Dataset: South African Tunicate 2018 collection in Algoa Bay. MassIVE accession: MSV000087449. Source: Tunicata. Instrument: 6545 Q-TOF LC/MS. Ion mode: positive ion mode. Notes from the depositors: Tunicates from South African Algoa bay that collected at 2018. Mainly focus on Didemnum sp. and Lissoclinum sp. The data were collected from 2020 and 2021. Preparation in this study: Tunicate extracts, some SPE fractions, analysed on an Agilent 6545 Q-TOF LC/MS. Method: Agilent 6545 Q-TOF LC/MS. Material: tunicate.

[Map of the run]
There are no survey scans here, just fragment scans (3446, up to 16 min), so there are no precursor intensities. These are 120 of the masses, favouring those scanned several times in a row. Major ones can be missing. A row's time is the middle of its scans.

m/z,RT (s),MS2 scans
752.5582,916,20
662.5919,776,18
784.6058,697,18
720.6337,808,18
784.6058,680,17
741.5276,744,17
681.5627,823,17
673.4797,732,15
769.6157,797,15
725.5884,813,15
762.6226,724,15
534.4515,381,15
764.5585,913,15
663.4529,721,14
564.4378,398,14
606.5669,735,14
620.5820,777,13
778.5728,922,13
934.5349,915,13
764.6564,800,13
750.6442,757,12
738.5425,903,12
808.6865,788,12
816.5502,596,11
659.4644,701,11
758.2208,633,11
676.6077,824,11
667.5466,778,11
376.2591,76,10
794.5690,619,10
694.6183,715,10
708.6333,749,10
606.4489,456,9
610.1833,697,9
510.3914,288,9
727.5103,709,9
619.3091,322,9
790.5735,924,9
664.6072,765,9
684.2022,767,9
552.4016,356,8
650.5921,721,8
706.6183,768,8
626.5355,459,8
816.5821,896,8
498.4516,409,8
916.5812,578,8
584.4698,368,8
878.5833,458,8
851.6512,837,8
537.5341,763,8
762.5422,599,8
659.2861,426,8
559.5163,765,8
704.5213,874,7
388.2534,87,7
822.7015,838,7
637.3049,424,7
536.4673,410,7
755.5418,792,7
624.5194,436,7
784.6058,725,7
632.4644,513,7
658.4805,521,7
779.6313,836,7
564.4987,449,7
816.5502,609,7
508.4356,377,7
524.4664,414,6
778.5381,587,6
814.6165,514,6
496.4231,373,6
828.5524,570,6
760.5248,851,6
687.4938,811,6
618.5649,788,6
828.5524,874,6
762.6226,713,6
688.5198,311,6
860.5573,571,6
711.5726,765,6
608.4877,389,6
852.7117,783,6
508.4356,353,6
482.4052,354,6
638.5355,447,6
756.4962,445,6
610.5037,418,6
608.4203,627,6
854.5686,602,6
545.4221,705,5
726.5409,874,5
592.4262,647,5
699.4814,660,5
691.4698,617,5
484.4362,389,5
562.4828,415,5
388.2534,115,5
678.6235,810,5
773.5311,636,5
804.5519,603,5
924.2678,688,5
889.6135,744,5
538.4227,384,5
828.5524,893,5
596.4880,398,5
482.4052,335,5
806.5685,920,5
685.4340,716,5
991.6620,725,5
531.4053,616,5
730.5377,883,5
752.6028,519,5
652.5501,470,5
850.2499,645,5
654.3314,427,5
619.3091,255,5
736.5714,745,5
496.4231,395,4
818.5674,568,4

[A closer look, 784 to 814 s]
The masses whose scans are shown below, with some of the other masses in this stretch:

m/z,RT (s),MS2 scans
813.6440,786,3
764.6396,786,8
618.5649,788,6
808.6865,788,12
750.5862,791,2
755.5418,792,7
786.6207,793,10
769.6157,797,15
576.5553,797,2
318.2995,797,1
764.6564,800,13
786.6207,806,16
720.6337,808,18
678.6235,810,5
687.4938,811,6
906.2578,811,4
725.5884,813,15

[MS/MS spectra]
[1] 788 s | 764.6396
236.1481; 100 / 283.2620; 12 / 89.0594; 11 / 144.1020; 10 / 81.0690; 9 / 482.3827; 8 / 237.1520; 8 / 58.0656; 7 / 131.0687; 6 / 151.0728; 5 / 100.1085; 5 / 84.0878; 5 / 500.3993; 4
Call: Fragments are those of a DGTS or DGTA betaine lipid. Mass fits DGTS 36:2, C46H85NO7, as [M+H]+.
Peak formulas, by exact mass:
58.0656: C3H8N+
81.0690: C6H9+
144.1020: C7H14NO2+
236.1481: C10H22NO5+
283.2620: C18H35O2+
482.3827: C28H52NO5+

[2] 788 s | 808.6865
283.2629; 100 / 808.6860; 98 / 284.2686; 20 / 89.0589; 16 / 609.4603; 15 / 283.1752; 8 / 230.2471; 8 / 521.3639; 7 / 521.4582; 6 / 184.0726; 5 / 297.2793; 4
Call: Likely CCCCCCCCCCCCCCCC(=O)OCCOCCOCCOCCOCCOCCOCCOCCOCCCCCCCCCCCCC or a close isomer (C45H90O10, [M+NH4]+).
Peak formulas, by exact mass:
230.2471: C14H32NO+
283.1752: C12H27O7+
283.2629: C18H35O2+
297.2793: C19H37O2+
609.4603: C32H65O10+
808.6860: C45H94NO10+ (precursor)

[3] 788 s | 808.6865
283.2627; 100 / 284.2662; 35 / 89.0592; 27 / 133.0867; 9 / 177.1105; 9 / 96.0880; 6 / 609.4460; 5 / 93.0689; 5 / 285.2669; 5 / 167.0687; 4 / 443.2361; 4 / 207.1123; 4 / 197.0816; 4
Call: Best ion formula, uncertain: C45H94NO10+.
Candidates for C45H90O10 [M+NH4]+, with the chance of each:
CCCCCCCCCCCCCCCC(=O)OCCOCCOCCOCCOCCOCCOCCOCCOCCCCCCCCCCCCC, p=48%
none of these, p=52%
Peak formulas, by exact mass:
93.0689: C7H9+
197.0816: C10H13O4+
283.2627: C18H35O2+

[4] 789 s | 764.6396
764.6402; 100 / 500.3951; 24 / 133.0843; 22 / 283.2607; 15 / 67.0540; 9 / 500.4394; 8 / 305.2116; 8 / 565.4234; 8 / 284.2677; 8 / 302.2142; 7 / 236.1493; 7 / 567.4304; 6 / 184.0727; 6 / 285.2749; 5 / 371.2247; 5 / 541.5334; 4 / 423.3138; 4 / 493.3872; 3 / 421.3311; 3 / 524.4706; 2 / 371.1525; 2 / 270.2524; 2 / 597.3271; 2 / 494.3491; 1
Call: Best ion formula, uncertain: C46H86NO7+. This scan alone may not settle the call.

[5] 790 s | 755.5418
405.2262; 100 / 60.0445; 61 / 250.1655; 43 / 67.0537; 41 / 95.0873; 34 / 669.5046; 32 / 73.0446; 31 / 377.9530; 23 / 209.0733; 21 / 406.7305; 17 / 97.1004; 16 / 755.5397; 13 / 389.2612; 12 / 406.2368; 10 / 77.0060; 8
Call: By mass alone: 97.1004 C7H13+, 67.0537 C5H7+, 60.0445 C2H6NO+.

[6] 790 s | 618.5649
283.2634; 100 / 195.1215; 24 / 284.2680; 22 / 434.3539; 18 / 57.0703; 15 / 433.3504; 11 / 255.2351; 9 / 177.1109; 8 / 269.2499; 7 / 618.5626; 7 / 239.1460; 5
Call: Formula candidates: C36H76NO6+, score 0.54. Top candidate: [M+NH4]+ of C36H72O6. Under C36H76NO6+: assigned ions: 433.3504 C24H49O6+, 283.2634 C18H35O2+, 195.1215 C8H19O5+, 57.0703 C4H9+.

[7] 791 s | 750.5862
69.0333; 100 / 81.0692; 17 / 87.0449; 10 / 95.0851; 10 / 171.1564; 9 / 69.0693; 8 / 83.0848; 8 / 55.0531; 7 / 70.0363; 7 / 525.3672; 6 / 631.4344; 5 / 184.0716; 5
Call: By mass alone: 95.0851 C7H11+, 83.0848 C6H11+, 81.0692 C6H9+, 69.0693 C5H9+.

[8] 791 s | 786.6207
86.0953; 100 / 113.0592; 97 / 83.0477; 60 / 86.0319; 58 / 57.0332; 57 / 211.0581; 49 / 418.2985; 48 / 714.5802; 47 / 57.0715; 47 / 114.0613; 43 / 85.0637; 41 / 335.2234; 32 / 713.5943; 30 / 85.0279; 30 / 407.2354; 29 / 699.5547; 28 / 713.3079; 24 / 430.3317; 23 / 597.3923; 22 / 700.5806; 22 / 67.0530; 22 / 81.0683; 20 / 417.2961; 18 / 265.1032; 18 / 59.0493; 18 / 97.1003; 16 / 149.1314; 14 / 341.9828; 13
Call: Best ion formula, uncertain: C46H85NNaO7+. Another ion of the same compound would help confirm this.
Peak formulas, by exact mass:
57.0332: C3H5O+
59.0493: C3H7O+
85.0279: C4H5O2+
97.1003: C7H13+
113.0592: C6H9O2+
149.1314: C11H17+
211.0581: C8H12NaO5+
265.1032: C12H18NaO5+
417.2961: C24H42NaO4+
430.3317: C27H44NO3+
700.5806: C42H79NNaO5+

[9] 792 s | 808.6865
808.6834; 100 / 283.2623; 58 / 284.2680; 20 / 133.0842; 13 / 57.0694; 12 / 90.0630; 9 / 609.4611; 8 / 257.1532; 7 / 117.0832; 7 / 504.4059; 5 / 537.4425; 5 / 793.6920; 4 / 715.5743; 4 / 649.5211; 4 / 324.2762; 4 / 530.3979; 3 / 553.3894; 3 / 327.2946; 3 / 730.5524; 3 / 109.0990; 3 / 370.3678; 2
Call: Tentatively CCCCCCCCCCCCCCCC(=O)OCCOCCOCCOCCOCCOCCOCCOCCOCCCCCCCCCCCCC or a related isomer (C45H90O10, [M+NH4]+). This scan alone may not settle the call.
Peak formulas, by exact mass:
57.0694: C4H9+
257.1532: C17H21O2+
283.2623: C18H35O2+
370.3678: C23H48NO2+
649.5211: C36H73O9+
808.6834: C45H94NO10+ (precursor)

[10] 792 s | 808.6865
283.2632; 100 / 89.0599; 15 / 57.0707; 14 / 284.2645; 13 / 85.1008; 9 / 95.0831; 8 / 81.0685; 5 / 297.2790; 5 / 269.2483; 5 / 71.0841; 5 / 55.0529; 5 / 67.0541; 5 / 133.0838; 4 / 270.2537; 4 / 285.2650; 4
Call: Best ion formula, uncertain: C45H94NO10+.
Candidates for C45H90O10 [M+NH4]+, with the chance of each:
CCCCCCCCCCCCCCCC(=O)OCCOCCOCCOCCOCCOCCOCCOCCOCCCCCCCCCCCCC, p=48%
none of these, p=52%
Peak formulas, by exact mass:
57.0707: C4H9+
67.0541: C5H7+
85.1008: C6H13+
269.2483: C17H33O2+
283.2632: C18H35O2+
297.2790: C19H37O2+

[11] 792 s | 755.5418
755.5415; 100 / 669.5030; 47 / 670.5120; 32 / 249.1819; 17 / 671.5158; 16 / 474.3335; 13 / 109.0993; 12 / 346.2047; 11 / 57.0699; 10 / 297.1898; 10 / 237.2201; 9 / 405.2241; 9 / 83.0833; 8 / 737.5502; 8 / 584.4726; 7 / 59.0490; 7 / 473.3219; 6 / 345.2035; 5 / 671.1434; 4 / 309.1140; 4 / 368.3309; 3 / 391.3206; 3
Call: By mass alone: 59.0490 C3H7O+, 57.0699 C4H9+.

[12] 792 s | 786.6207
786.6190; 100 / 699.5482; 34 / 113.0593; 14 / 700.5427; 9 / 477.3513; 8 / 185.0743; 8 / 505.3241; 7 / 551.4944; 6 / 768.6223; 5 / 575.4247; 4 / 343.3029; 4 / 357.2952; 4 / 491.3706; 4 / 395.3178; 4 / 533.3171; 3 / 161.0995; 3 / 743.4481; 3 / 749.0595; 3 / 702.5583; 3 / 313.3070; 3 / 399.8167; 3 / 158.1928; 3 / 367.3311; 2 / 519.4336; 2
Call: Best ion formula, uncertain: C46H85NNaO7+. Another ion of the same compound would help confirm this.

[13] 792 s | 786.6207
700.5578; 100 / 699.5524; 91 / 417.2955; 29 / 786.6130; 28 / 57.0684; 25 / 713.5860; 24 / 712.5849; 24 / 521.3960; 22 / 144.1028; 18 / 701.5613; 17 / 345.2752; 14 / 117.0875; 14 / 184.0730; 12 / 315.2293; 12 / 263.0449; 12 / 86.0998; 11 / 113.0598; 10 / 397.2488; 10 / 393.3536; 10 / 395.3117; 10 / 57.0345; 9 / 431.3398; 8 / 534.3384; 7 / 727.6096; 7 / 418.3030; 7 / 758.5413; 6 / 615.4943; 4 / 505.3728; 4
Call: Best ion formula, uncertain: C46H85NNaO7+. Another ion of the same compound would help confirm this.
Peak formulas, by exact mass:
113.0598: C6H9O2+
144.1028: C7H14NO2+
315.2293: C19H32NaO2+
345.2752: C21H38NaO2+
395.3117: C22H44NaO4+
417.2955: C24H42NaO4+
534.3384: C28H49NNaO7+
615.4943: C37H68NaO5+
700.5578: C42H77NaO6+•
786.6130: C46H85NNaO7+ (precursor)

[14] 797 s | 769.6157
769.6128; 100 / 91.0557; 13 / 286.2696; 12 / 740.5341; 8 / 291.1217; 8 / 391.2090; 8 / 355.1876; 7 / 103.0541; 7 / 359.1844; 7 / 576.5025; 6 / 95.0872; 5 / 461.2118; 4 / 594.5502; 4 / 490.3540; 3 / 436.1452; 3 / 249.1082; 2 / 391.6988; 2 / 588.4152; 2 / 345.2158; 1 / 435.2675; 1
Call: Best ion formula, uncertain: C43H86NaO9+. Another ion of the same compound would help confirm this.

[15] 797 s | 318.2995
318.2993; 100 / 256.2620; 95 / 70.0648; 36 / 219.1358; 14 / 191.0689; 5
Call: Composition C18H40NO3+; not identified further.
Candidates for C18H36O3 [M+NH4]+, with the chance of each:
10(S)-Hydroxyoctadecanoic acid, CCCCCCCCC(O)CCCCCCCCC(=O)O, p=11%
8-hydroxyoctadecanoic acid, CCCCCCCCCCC(O)CCCCCCC(=O)O, p=5%
none of these, p=84%
Peak formulas, by exact mass:
70.0648: C4H8N+
256.2620: C16H34NO+
318.2993: C18H40NO3+ (precursor)

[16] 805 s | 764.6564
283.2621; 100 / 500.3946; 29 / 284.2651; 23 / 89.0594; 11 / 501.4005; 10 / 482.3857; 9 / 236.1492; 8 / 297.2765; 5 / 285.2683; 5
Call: Best ion formula, uncertain: C43H90NO9+. This scan alone may not settle the call.
Candidates for C43H86O9 [M+NH4]+, with the chance of each:
CCCCCCCCCCCCCCCC(=O)OCCOCCOCCOCCOCCOCCOCCOCCCCCCCCCCCCC, p=34%
none of these, p=66%
Peak formulas, by exact mass:
236.1492: C10H22NO5+
283.2621: C18H35O2+

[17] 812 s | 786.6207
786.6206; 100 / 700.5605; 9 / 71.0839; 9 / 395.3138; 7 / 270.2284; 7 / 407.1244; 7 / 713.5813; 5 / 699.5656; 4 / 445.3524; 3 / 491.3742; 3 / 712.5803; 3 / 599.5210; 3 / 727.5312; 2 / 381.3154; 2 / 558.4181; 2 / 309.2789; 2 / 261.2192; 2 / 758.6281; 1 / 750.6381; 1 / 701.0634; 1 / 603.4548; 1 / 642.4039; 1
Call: Best ion formula, uncertain: C46H85NNaO7+. Another ion of the same compound would help confirm this.

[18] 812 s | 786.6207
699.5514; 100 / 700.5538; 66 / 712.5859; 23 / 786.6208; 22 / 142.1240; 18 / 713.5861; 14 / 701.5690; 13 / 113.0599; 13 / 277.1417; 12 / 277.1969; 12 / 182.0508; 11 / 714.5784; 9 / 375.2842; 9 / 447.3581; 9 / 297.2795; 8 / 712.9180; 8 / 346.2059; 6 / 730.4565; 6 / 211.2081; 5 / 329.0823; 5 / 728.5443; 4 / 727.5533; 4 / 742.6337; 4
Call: Best ion formula, uncertain: C46H85NNaO7+. Another ion of the same compound would help confirm this.
Peak formulas, by exact mass:
113.0599: C6H9O2+
297.2795: C19H37O2+
728.5443: C42H75NNaO7+
742.6337: C45H85NNaO5+
786.6208: C46H85NNaO7+ (precursor)

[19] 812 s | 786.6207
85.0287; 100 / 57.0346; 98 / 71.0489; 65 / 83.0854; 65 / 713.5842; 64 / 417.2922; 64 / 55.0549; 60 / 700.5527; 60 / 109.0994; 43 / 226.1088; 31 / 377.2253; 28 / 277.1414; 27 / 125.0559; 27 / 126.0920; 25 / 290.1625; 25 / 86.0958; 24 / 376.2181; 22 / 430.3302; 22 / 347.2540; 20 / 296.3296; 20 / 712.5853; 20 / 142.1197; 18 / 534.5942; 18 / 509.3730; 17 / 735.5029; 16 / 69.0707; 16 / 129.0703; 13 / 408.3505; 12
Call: Best ion formula, uncertain: C46H85NNaO7+. Another ion of the same compound would help confirm this.
Peak formulas, by exact mass:
55.0549: C4H7+
69.0707: C5H9+
71.0489: C4H7O+
83.0854: C6H11+
85.0287: C4H5O2+
86.0958: C5H12N+
126.0920: C7H12NO+
129.0703: C10H9+
277.1414: C14H22NaO4+
296.3296: C20H42N+
347.2540: C20H36NaO3+
509.3730: C29H51NO6+•
534.5942: C37H76N+

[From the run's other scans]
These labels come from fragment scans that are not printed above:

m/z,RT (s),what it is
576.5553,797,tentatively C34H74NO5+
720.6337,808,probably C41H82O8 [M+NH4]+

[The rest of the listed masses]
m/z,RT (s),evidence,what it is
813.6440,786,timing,"probably [M+Na]+ of the molecule that gives 808.6865 (C45H90O10), usually a lab contaminant"
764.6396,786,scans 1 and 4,"DGTS 36:2, C46H85NO7 [M+H]+"
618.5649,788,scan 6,unlabelled
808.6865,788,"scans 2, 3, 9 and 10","likely CCCCCCCCCCCCCCCC(=O)OCCOCCOCCOCCOCCOCCOCCOCCOCCCCCCCCCCCCC or an isomer, C45H90O10 [M+NH4]+, usually a lab contaminant"
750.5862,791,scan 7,unlabelled
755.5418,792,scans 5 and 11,unlabelled
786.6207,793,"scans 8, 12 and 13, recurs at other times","tentatively C46H85NNaO7+ (perhaps background, or a peak's tail)"
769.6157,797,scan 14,tentatively C43H86NaO9+
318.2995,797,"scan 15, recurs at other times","C18H40NO3+ (perhaps background, or a peak's tail)"
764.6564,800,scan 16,tentatively C43H90NO9+
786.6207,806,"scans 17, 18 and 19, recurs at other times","tentatively C46H85NNaO7+ (perhaps background, or a peak's tail)"
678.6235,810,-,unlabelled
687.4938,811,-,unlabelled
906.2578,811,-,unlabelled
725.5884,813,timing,probably [M+Na]+ of the molecule that gives 720.6337 (C41H82O8)

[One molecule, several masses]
- At 788 s, 2 masses probably come from one molecule, likely CCCCCCCCCCCCCCCC(=O)OCCOCCOCCOCCOCCOCCOCCOCCOCCCCCCCCCCCCC or an isomer (C45H90O10), usually a lab contaminant: 808.6865 [M+NH4]+ and 813.6440 [M+Na]+.
- At 808 s, 2 masses probably come from one molecule, C41H82O8: 720.6337 [M+NH4]+ and 725.5884 [M+Na]+.